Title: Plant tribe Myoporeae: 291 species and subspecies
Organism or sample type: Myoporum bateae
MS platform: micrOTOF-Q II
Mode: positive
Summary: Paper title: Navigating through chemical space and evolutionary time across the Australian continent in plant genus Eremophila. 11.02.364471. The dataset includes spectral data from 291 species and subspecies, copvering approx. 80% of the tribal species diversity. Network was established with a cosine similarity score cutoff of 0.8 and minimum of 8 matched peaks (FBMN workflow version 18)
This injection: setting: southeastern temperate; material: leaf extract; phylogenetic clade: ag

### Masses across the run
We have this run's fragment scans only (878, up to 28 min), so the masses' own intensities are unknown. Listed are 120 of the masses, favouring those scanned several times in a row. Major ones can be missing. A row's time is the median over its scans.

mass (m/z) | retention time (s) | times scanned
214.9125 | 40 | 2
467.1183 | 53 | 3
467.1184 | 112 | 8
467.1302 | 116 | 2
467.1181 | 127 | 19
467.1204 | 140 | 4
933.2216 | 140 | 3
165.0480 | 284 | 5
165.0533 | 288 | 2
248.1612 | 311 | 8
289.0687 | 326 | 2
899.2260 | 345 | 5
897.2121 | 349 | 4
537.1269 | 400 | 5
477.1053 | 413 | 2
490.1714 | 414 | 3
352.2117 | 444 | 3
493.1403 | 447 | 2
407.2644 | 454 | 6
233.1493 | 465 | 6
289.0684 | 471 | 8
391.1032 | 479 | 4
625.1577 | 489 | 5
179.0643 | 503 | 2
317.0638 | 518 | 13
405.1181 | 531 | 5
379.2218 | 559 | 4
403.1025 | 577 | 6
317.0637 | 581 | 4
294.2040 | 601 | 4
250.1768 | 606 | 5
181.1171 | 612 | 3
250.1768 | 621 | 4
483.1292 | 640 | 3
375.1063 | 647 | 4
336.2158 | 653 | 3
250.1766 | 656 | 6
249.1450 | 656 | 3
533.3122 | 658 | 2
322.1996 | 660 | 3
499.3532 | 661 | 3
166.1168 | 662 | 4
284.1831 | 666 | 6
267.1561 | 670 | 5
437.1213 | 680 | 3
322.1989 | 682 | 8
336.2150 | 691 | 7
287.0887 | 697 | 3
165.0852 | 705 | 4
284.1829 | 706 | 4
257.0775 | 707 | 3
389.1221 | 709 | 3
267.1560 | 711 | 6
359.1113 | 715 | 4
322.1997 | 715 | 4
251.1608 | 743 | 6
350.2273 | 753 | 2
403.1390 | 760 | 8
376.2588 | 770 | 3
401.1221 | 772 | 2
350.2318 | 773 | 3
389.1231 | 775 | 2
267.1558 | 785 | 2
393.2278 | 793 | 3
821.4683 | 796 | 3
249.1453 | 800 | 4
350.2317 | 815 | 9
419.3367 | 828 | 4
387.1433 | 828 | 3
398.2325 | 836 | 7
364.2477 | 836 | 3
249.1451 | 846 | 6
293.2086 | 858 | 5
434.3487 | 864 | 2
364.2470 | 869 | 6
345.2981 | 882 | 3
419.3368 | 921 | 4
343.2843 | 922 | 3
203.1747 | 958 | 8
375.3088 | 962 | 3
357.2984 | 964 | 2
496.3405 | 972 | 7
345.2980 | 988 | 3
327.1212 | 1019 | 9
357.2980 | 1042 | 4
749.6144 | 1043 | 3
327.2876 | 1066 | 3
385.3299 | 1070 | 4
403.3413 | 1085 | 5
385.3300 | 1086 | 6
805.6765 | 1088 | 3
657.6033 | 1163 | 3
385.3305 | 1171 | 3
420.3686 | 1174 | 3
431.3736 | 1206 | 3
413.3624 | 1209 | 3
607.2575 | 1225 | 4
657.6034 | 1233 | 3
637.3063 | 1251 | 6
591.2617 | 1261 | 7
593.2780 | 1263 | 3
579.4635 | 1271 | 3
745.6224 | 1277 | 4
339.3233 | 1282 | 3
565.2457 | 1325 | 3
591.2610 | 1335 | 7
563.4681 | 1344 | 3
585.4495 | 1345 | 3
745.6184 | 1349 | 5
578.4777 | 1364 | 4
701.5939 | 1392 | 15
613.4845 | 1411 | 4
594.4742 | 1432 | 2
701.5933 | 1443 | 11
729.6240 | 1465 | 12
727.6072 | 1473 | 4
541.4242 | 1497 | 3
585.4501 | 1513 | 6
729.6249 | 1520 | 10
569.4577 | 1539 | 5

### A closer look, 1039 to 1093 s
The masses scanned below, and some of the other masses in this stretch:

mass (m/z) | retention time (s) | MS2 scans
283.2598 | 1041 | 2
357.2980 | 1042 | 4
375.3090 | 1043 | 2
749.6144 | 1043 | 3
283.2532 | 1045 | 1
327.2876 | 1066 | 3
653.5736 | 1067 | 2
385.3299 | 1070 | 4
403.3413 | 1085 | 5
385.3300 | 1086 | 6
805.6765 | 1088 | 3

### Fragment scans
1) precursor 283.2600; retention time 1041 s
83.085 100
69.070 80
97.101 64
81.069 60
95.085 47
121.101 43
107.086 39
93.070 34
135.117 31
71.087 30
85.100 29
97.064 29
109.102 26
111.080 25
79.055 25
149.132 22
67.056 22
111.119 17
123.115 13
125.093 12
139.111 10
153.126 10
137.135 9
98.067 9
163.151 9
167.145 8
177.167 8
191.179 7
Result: Composition C18H35O2+; not identified further. Confidence 1.00.
Peak formulas, by exact mass: 67.056 C5H7+; 69.070 C5H9+; 71.087 C5H11+; 79.055 C6H7+; 81.069 C6H9+; 83.085 C6H11+; 85.100 C6H13+ (loss of C12H22O2); 93.070 C7H9+; 95.085 C7H11+ (loss of C11H24O2); 97.064 C6H9O+ (loss of C12H26O); 97.101 C7H13+ (loss of C11H22O2); 107.086 C8H11+; 109.102 C8H13+ (loss of C10H22O2); 111.080 C7H11O+ (loss of C11H24O); 111.119 C8H15+ (loss of C10H20O2); 121.101 C9H13+; 123.115 C9H15+ (loss of C9H20O2); 135.117 C10H15+; 139.111 C9H15O+ (loss of C9H20O); 149.132 C11H17+

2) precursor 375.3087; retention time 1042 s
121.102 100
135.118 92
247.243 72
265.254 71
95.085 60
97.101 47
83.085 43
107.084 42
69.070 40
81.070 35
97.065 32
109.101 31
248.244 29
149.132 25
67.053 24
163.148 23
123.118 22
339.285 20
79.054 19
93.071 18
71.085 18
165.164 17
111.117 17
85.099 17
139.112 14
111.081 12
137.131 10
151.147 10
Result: Likely the lipid MG 18:0;O (C21H42O5, [M+H]+). Confidence 0.85.
Peak formulas, by exact mass: 67.053 C5H7+; 69.070 C5H9+; 71.085 C5H11+; 79.054 C6H7+; 81.070 C6H9+; 83.085 C6H11+; 93.071 C7H9+; 95.085 C7H11+; 97.065 C6H9O+; 97.101 C7H13+; 107.084 C8H11+; 109.101 C8H13+; 111.081 C7H11O+; 111.117 C8H15+; 121.102 C9H13+; 123.118 C9H15+; 135.118 C10H15+; 137.131 C10H17+; 139.112 C9H15O+; 149.132 C11H17+; 151.147 C11H19+; 163.148 C12H19+; 165.164 C12H21+; 247.243 C18H31+; 265.254 C18H33O+

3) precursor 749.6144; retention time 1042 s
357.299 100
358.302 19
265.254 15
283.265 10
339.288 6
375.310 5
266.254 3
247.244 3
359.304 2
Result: Candidate ion formulas, none certain: C41H86N2O7P+, score 0.11. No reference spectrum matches.

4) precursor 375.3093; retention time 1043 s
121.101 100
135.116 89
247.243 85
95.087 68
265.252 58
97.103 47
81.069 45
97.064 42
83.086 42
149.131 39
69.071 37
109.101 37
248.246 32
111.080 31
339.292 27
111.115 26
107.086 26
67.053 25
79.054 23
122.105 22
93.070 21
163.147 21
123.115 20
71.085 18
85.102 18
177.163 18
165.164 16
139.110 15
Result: Likely the lipid MG 18:0;O (C21H42O5, [M+H]+). Confidence 0.85.
Peak formulas, by exact mass: 67.053 C5H7+; 69.071 C5H9+; 71.085 C5H11+; 79.054 C6H7+; 81.069 C6H9+; 83.086 C6H11+; 85.102 C6H13+; 93.070 C7H9+; 95.087 C7H11+; 97.064 C6H9O+; 97.103 C7H13+; 107.086 C8H11+; 109.101 C8H13+; 111.080 C7H11O+; 121.101 C9H13+; 123.115 C9H15+; 135.116 C10H15+; 139.110 C9H15O+; 163.147 C12H19+; 165.164 C12H21+; 177.163 C13H21+; 247.243 C18H31+; 265.252 C18H33O+; 339.292 C21H39O3+ (loss of 2 H2O)

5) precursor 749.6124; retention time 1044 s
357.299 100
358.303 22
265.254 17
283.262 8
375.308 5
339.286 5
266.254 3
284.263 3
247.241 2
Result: Tentative composition C42H85O10+. Another ion of the same compound would help confirm this. Confidence 0.70.
Peak formulas, by exact mass: 265.254 C18H33O+; 283.262 C18H35O2+; 357.299 C21H41O4+

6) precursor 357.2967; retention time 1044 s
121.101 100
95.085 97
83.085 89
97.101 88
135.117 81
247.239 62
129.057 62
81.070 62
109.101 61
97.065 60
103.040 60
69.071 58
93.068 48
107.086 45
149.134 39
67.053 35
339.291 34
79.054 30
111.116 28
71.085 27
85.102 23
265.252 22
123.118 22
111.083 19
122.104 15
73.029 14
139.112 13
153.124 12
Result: Appears at about the same time as scan 2, and together they fit one molecule, C21H42O5, as [M+H]+ there and [M+H-H2O]+ here. The ion is then C21H41O4+.
Peak formulas, by exact mass: 67.053 C5H7+; 69.071 C5H9+; 71.085 C5H11+; 73.029 C3H5O2+; 79.054 C6H7+; 81.070 C6H9+; 83.085 C6H11+; 85.102 C6H13+; 93.068 C7H9+; 95.085 C7H11+; 97.065 C6H9O+; 97.101 C7H13+; 103.040 C4H7O3+; 107.086 C8H11+; 109.101 C8H13+; 111.116 C8H15+; 121.101 C9H13+; 123.118 C9H15+; 129.057 C6H9O3+; 135.117 C10H15+; 139.112 C9H15O+; 149.134 C11H17+; 265.252 C18H33O+ (loss of C3H8O3); 339.291 C21H39O3+ (loss of H2O)

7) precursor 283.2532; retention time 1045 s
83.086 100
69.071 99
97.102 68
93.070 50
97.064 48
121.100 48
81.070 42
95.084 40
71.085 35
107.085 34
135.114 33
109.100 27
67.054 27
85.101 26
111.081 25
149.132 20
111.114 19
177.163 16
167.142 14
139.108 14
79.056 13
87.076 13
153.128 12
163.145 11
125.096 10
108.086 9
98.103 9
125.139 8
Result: Low-mass fragments fit 83.086 C6H11+, 79.056 C6H7+, 71.085 C5H11+, 69.071 C5H9+. No formula scored well. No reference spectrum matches.

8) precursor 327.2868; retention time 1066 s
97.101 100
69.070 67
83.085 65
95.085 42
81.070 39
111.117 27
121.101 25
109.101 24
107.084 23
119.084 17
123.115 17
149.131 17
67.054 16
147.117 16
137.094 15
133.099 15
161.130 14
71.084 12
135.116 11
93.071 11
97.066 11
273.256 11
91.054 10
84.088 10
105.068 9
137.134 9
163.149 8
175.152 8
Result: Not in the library, but it fragments like Methyl 12-hydroxyoctadecanoate (CCCCCCC(O)CCCCCCCCCCC(=O)OC) offset by +12.0000 = +C. Ion C20H39O3+, neutral C20H38O3. The formula is firmer than the structure.
Peak formulas, by exact mass: 67.054 C5H7+; 69.070 C5H9+; 71.084 C5H11+; 81.070 C6H9+; 83.085 C6H11+; 91.054 C7H7+; 93.071 C7H9+; 95.085 C7H11+; 97.066 C6H9O+; 97.101 C7H13+; 105.068 C8H9+; 109.101 C8H13+; 111.117 C8H15+; 119.084 C9H11+; 121.101 C9H13+; 135.116 C10H15+; 137.134 C10H17+ (loss of C10H22O3); 147.117 C11H15+; 163.149 C12H19+

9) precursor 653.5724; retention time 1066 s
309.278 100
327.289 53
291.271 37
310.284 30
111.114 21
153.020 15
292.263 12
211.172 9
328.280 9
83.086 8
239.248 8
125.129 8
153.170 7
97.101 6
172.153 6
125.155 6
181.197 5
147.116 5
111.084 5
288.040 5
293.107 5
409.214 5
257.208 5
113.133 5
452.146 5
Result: Possibly a dimer of the ion at 327.289. Low-mass fragments fit 97.101 C7H13+, 83.086 C6H11+. No formula scored well. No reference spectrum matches.

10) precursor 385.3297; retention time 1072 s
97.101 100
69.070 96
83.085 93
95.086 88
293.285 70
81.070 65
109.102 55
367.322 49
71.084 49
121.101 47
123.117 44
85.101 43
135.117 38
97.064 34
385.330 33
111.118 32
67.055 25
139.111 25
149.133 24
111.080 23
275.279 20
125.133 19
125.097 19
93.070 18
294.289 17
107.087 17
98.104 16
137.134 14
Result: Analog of MG 18:1; mass difference +28.0313, +C2H4. Likely C23H44O4, observed as [M+H]+. Probably C2H4 more (chain two carbons longer, or two methyls); the site is not known. The formula is firmer than the structure.
Peak formulas, by exact mass: 67.055 C5H7+; 69.070 C5H9+; 71.084 C5H11+; 81.070 C6H9+; 83.085 C6H11+; 85.101 C6H13+; 93.070 C7H9+; 95.086 C7H11+; 97.064 C6H9O+; 97.101 C7H13+; 107.087 C8H11+; 109.102 C8H13+; 111.080 C7H11O+; 111.118 C8H15+; 121.101 C9H13+; 123.117 C9H15+; 125.097 C8H13O+; 125.133 C9H17+; 135.117 C10H15+; 137.134 C10H17+; 139.111 C9H15O+; 149.133 C11H17+; 293.285 C20H37O+ (loss of C3H8O3); 367.322 C23H43O3+ (loss of H2O); 385.330 precursor

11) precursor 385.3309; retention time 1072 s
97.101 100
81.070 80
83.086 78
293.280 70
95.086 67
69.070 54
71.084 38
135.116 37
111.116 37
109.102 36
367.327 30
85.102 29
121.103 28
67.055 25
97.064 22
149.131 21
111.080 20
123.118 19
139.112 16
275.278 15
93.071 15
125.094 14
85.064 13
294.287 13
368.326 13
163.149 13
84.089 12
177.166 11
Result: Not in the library, but it fragments like MG 18:1 offset by +28.0313 = +C2H4. Formula C23H44O4, [M+H]+. Reads as C2H4 more (chain two carbons longer, or two methyls).
Peak formulas, by exact mass: 67.055 C5H7+; 69.070 C5H9+; 71.084 C5H11+; 81.070 C6H9+; 83.086 C6H11+; 85.064 C5H9O+; 85.102 C6H13+; 93.071 C7H9+; 95.086 C7H11+; 97.064 C6H9O+; 97.101 C7H13+; 109.102 C8H13+; 111.080 C7H11O+; 111.116 C8H15+; 121.103 C9H13+; 123.118 C9H15+; 125.094 C8H13O+; 135.116 C10H15+; 139.112 C9H15O+; 163.149 C12H19+; 177.166 C13H21+

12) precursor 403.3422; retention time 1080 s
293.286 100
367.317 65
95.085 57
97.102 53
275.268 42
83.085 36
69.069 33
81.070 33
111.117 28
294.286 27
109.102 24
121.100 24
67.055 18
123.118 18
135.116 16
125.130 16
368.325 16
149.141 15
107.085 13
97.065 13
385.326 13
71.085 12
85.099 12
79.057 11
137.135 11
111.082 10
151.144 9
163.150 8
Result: Likely the lipid MG 20:0;O (C23H46O5, [M+H]+). Confidence 0.75.
Peak formulas, by exact mass: 67.055 C5H7+; 69.069 C5H9+; 71.085 C5H11+; 81.070 C6H9+; 83.085 C6H11+; 95.085 C7H11+; 97.065 C6H9O+; 97.102 C7H13+; 107.085 C8H11+; 109.102 C8H13+; 111.082 C7H11O+; 111.117 C8H15+; 121.100 C9H13+; 123.118 C9H15+; 135.116 C10H15+; 163.150 C12H19+; 293.286 C20H37O+

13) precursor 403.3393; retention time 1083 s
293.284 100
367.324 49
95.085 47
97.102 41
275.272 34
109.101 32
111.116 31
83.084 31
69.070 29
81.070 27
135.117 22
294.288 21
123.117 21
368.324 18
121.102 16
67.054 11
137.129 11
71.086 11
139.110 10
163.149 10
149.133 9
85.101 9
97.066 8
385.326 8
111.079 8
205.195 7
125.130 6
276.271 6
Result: Likely the lipid MG 20:0;O (C23H46O5, [M+H]+). Confidence 0.75.
Peak formulas, by exact mass: 67.054 C5H7+; 69.070 C5H9+; 71.086 C5H11+; 81.070 C6H9+; 83.084 C6H11+; 85.101 C6H13+; 95.085 C7H11+; 97.066 C6H9O+; 97.102 C7H13+; 109.101 C8H13+; 111.079 C7H11O+; 111.116 C8H15+; 121.102 C9H13+; 123.117 C9H15+; 135.117 C10H15+; 139.110 C9H15O+; 149.133 C11H17+; 163.149 C12H19+; 205.195 C15H25+; 275.272 C20H35+; 293.284 C20H37O+; 367.324 C23H43O3+ (loss of 2 H2O)

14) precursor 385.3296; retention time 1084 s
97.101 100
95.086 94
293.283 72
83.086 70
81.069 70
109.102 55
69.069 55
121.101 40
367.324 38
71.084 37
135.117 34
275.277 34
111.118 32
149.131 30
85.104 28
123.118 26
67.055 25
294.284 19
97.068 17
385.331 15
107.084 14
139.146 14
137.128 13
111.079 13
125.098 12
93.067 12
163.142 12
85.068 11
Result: Elutes with scan 12, and the two masses fit one molecule, C23H46O5, as [M+H]+ there and [M+H-H2O]+ here. That would make the ion C23H45O4+.
Peak formulas, by exact mass: 67.055 C5H7+; 69.069 C5H9+; 71.084 C5H11+; 81.069 C6H9+; 83.086 C6H11+; 95.086 C7H11+; 97.101 C7H13+; 107.084 C8H11+; 109.102 C8H13+; 111.079 C7H11O+; 111.118 C8H15+; 121.101 C9H13+; 123.118 C9H15+; 125.098 C8H13O+; 135.117 C10H15+; 149.131 C11H17+; 275.277 C20H35+; 293.283 C20H37O+ (loss of C3H8O3); 367.324 C23H43O3+ (loss of H2O); 385.331 precursor

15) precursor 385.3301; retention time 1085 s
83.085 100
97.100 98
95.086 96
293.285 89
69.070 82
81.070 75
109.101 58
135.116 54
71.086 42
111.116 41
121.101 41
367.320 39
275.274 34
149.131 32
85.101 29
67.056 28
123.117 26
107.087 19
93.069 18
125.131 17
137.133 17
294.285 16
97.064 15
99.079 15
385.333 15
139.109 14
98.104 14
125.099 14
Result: Appears at about the same time as scan 12, and together they fit one molecule, C23H46O5, as [M+H]+ there and [M+H-H2O]+ here. So this ion is probably C23H45O4+.
Peak formulas, by exact mass: 67.056 C5H7+; 69.070 C5H9+; 71.086 C5H11+; 81.070 C6H9+; 83.085 C6H11+; 85.101 C6H13+; 93.069 C7H9+; 95.086 C7H11+; 97.064 C6H9O+; 97.100 C7H13+; 99.079 C6H11O+; 107.087 C8H11+; 109.101 C8H13+; 111.116 C8H15+; 121.101 C9H13+; 123.117 C9H15+; 135.116 C10H15+; 137.133 C10H17+; 149.131 C11H17+; 275.274 C20H35+; 293.285 C20H37O+ (loss of C3H8O3); 367.320 C23H43O3+ (loss of H2O); 385.333 precursor

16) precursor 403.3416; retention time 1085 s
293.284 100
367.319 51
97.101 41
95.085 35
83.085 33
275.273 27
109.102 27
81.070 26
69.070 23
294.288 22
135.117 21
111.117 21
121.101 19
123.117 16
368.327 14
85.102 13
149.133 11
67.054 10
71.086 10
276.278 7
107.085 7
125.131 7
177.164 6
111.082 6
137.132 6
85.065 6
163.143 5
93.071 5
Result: Likely the lipid MG 20:0;O (C23H46O5, [M+H]+). Confidence 0.76.
Peak formulas, by exact mass: 67.054 C5H7+; 69.070 C5H9+; 71.086 C5H11+; 81.070 C6H9+; 83.085 C6H11+; 85.065 C5H9O+; 85.102 C6H13+; 93.071 C7H9+; 95.085 C7H11+; 97.101 C7H13+; 107.085 C8H11+; 109.102 C8H13+; 111.082 C7H11O+; 111.117 C8H15+; 121.101 C9H13+; 123.117 C9H15+; 125.131 C9H17+; 135.117 C10H15+; 137.132 C10H17+; 149.133 C11H17+; 177.164 C13H21+; 275.273 C20H35+; 293.284 C20H37O+; 367.319 C23H43O3+ (loss of 2 H2O)

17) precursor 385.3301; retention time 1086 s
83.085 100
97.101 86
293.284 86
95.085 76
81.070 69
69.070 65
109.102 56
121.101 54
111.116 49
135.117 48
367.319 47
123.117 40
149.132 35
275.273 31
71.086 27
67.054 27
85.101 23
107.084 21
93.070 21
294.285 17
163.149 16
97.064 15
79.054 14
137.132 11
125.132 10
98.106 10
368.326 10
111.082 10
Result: Comes out with scan 12, and the two masses fit one molecule, C23H46O5, as [M+H]+ there and [M+H-H2O]+ here. That would make the ion C23H45O4+.
Peak formulas, by exact mass: 67.054 C5H7+; 69.070 C5H9+; 71.086 C5H11+; 79.054 C6H7+; 81.070 C6H9+; 83.085 C6H11+; 85.101 C6H13+; 93.070 C7H9+; 95.085 C7H11+; 97.064 C6H9O+; 97.101 C7H13+; 107.084 C8H11+; 109.102 C8H13+; 111.082 C7H11O+; 111.116 C8H15+; 121.101 C9H13+; 123.117 C9H15+; 125.132 C9H17+; 135.117 C10H15+; 137.132 C10H17+; 149.132 C11H17+; 163.149 C12H19+; 275.273 C20H35+; 293.284 C20H37O+ (loss of C3H8O3); 367.319 C23H43O3+ (loss of H2O)

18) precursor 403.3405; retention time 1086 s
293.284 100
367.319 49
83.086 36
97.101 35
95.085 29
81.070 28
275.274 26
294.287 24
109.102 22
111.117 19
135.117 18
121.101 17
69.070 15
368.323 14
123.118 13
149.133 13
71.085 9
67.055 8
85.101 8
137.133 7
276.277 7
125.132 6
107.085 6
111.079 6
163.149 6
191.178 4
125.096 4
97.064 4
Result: Likely the lipid MG 20:0;O (C23H46O5, [M+H]+). Confidence 0.76.
Peak formulas, by exact mass: 67.055 C5H7+; 69.070 C5H9+; 71.085 C5H11+; 81.070 C6H9+; 83.086 C6H11+; 85.101 C6H13+; 95.085 C7H11+; 97.101 C7H13+; 107.085 C8H11+; 109.102 C8H13+; 111.079 C7H11O+; 111.117 C8H15+; 121.101 C9H13+; 123.118 C9H15+; 125.096 C8H13O+; 125.132 C9H17+; 135.117 C10H15+; 137.133 C10H17+; 149.133 C11H17+; 163.149 C12H19+; 191.178 C14H23+; 275.274 C20H35+; 293.284 C20H37O+; 367.319 C23H43O3+ (loss of 2 H2O)

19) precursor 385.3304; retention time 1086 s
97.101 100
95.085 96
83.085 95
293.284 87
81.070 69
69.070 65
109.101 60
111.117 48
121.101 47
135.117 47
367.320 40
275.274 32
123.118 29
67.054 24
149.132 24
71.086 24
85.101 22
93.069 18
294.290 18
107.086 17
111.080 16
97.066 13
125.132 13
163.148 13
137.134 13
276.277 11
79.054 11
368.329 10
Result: Elutes with scan 12, and together they fit one molecule, C23H46O5, as [M+H]+ there and [M+H-H2O]+ here. That would make the ion C23H45O4+.
Peak formulas, by exact mass: 67.054 C5H7+; 69.070 C5H9+; 71.086 C5H11+; 79.054 C6H7+; 81.070 C6H9+; 83.085 C6H11+; 85.101 C6H13+; 93.069 C7H9+; 95.085 C7H11+; 97.066 C6H9O+; 97.101 C7H13+; 107.086 C8H11+; 109.101 C8H13+; 111.080 C7H11O+; 111.117 C8H15+; 121.101 C9H13+; 123.118 C9H15+; 125.132 C9H17+; 135.117 C10H15+; 137.134 C10H17+; 149.132 C11H17+; 163.148 C12H19+; 275.274 C20H35+; 293.284 C20H37O+ (loss of C3H8O3); 367.320 C23H43O3+ (loss of H2O)

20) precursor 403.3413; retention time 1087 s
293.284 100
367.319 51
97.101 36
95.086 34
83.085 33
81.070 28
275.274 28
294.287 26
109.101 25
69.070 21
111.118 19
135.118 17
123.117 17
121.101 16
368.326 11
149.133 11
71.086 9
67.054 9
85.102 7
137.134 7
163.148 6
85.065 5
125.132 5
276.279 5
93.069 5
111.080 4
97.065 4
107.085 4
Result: Likely the lipid MG 20:0;O (C23H46O5, [M+H]+). Confidence 0.76.
Peak formulas, by exact mass: 67.054 C5H7+; 69.070 C5H9+; 71.086 C5H11+; 81.070 C6H9+; 83.085 C6H11+; 85.065 C5H9O+; 85.102 C6H13+; 93.069 C7H9+; 95.086 C7H11+; 97.065 C6H9O+; 97.101 C7H13+; 109.101 C8H13+; 111.080 C7H11O+; 111.118 C8H15+; 121.101 C9H13+; 123.117 C9H15+; 125.132 C9H17+; 135.118 C10H15+; 137.134 C10H17+; 149.133 C11H17+; 163.148 C12H19+; 275.274 C20H35+; 293.284 C20H37O+; 367.319 C23H43O3+ (loss of 2 H2O)

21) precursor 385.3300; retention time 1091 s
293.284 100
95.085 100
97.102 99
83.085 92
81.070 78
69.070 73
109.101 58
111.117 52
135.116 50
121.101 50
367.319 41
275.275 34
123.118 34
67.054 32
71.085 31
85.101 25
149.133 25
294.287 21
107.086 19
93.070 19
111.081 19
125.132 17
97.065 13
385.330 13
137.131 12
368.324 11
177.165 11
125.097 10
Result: Elutes with scan 12, and the two masses fit one molecule, C23H46O5, as [M+H]+ there and [M+H-H2O]+ here. So this ion is probably C23H45O4+.
Peak formulas, by exact mass: 67.054 C5H7+; 69.070 C5H9+; 71.085 C5H11+; 81.070 C6H9+; 83.085 C6H11+; 85.101 C6H13+; 93.070 C7H9+; 95.085 C7H11+; 97.065 C6H9O+; 97.102 C7H13+; 107.086 C8H11+; 109.101 C8H13+; 111.081 C7H11O+; 111.117 C8H15+; 121.101 C9H13+; 123.118 C9H15+; 125.097 C8H13O+; 125.132 C9H17+; 135.116 C10H15+; 137.131 C10H17+; 149.133 C11H17+; 177.165 C13H21+; 275.275 C20H35+; 293.284 C20H37O+ (loss of C3H8O3); 367.319 C23H43O3+ (loss of H2O); 385.330 precursor

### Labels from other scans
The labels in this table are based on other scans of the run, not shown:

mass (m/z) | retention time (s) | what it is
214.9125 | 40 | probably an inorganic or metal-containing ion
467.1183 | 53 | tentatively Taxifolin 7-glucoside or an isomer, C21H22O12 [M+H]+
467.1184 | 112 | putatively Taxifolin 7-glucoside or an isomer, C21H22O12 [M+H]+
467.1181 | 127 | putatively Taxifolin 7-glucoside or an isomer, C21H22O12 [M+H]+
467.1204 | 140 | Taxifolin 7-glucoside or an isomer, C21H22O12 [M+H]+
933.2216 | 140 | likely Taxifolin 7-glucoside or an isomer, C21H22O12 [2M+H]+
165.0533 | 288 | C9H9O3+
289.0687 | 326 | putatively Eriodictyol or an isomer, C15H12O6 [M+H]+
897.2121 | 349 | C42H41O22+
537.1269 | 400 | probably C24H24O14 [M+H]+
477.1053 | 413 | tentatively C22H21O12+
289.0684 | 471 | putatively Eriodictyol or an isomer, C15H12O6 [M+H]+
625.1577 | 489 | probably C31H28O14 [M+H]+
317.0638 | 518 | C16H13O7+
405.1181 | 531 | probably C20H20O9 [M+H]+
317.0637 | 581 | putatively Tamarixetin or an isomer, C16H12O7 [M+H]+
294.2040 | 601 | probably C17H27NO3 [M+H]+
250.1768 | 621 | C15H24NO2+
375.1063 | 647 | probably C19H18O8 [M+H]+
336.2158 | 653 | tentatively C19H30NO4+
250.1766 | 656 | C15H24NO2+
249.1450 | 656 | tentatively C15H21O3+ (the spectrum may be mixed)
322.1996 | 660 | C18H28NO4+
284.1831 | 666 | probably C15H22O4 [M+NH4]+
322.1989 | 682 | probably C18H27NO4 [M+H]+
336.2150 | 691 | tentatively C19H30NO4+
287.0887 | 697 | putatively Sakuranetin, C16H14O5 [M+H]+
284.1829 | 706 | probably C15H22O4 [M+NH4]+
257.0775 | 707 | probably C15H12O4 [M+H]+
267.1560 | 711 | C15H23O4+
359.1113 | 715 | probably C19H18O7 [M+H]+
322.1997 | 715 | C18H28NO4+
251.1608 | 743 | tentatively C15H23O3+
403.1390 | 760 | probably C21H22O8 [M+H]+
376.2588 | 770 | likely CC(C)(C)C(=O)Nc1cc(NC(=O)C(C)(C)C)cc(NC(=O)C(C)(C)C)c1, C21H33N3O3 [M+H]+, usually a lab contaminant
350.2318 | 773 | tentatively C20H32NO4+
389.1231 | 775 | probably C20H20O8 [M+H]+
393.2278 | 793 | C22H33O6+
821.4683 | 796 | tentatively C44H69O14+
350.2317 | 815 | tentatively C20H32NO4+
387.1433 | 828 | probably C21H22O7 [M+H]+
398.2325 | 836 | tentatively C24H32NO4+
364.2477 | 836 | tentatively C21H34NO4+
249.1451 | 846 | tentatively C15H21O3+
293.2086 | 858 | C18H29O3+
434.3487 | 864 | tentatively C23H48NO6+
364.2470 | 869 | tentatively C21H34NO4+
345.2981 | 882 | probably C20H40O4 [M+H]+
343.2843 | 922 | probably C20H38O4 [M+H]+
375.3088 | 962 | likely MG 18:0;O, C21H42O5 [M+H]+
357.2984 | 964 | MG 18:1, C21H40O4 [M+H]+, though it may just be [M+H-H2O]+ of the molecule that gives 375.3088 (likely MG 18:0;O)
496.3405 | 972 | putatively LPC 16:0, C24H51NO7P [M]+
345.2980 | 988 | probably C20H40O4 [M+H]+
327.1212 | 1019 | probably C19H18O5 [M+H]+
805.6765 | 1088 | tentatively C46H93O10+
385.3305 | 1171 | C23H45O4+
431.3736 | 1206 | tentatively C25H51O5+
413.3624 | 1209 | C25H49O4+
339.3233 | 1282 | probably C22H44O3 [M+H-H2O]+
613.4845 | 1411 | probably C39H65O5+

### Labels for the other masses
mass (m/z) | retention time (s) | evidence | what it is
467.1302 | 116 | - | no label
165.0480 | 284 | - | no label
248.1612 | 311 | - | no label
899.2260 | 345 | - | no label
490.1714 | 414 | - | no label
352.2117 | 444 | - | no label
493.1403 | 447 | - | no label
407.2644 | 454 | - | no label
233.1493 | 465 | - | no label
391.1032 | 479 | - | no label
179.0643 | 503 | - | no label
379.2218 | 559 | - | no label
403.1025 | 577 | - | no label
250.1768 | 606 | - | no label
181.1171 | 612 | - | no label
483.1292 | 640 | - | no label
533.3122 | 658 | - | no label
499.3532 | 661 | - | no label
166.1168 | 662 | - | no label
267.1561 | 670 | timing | probably [M+H]+ of the molecule that gives 284.1831 (C15H22O4)
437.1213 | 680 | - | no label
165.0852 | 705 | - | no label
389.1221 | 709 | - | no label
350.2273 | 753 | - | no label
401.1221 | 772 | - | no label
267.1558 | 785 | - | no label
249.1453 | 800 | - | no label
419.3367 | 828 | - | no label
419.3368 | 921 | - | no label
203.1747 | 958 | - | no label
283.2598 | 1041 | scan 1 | C18H35O2+
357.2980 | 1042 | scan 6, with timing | probably [M+H-H2O]+ of the molecule that gives 375.3090 (likely MG 18:0;O)
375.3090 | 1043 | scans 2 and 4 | likely MG 18:0;O, C21H42O5 [M+H]+
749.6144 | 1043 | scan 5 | tentatively C42H85O10+
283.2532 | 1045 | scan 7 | no label
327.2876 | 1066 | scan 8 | C20H39O3+
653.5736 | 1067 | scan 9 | no label
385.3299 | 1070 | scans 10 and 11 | probably C23H44O4 [M+H]+
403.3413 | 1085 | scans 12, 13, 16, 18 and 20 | likely MG 20:0;O, C23H46O5 [M+H]+
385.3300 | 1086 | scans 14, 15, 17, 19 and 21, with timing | probably [M+H-H2O]+ of the molecule that gives 403.3413 (likely MG 20:0;O)
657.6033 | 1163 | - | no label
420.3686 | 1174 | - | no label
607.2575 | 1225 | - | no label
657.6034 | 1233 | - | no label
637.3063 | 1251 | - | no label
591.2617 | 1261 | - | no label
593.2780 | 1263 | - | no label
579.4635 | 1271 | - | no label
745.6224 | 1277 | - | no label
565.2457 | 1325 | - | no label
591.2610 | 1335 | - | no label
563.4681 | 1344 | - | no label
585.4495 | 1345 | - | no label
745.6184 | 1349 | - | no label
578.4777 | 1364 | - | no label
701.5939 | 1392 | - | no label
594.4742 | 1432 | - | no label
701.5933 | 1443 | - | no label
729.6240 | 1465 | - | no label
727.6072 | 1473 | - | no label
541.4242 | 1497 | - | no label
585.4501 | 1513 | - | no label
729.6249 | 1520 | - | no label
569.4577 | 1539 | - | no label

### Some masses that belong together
- At 666 s, 2 masses probably come from one molecule, C15H22O4: 284.1831 [M+NH4]+ and 267.1561 [M+H]+.
- At 1043 s, 2 masses probably come from one molecule, likely MG 18:0;O (C21H42O5): 375.3090 [M+H]+ and 357.2980 [M+H-H2O]+.
- At 1085 s, 2 masses probably come from one molecule, likely MG 20:0;O (C23H46O5): 403.3413 [M+H]+ and 385.3300 [M+H-H2O]+.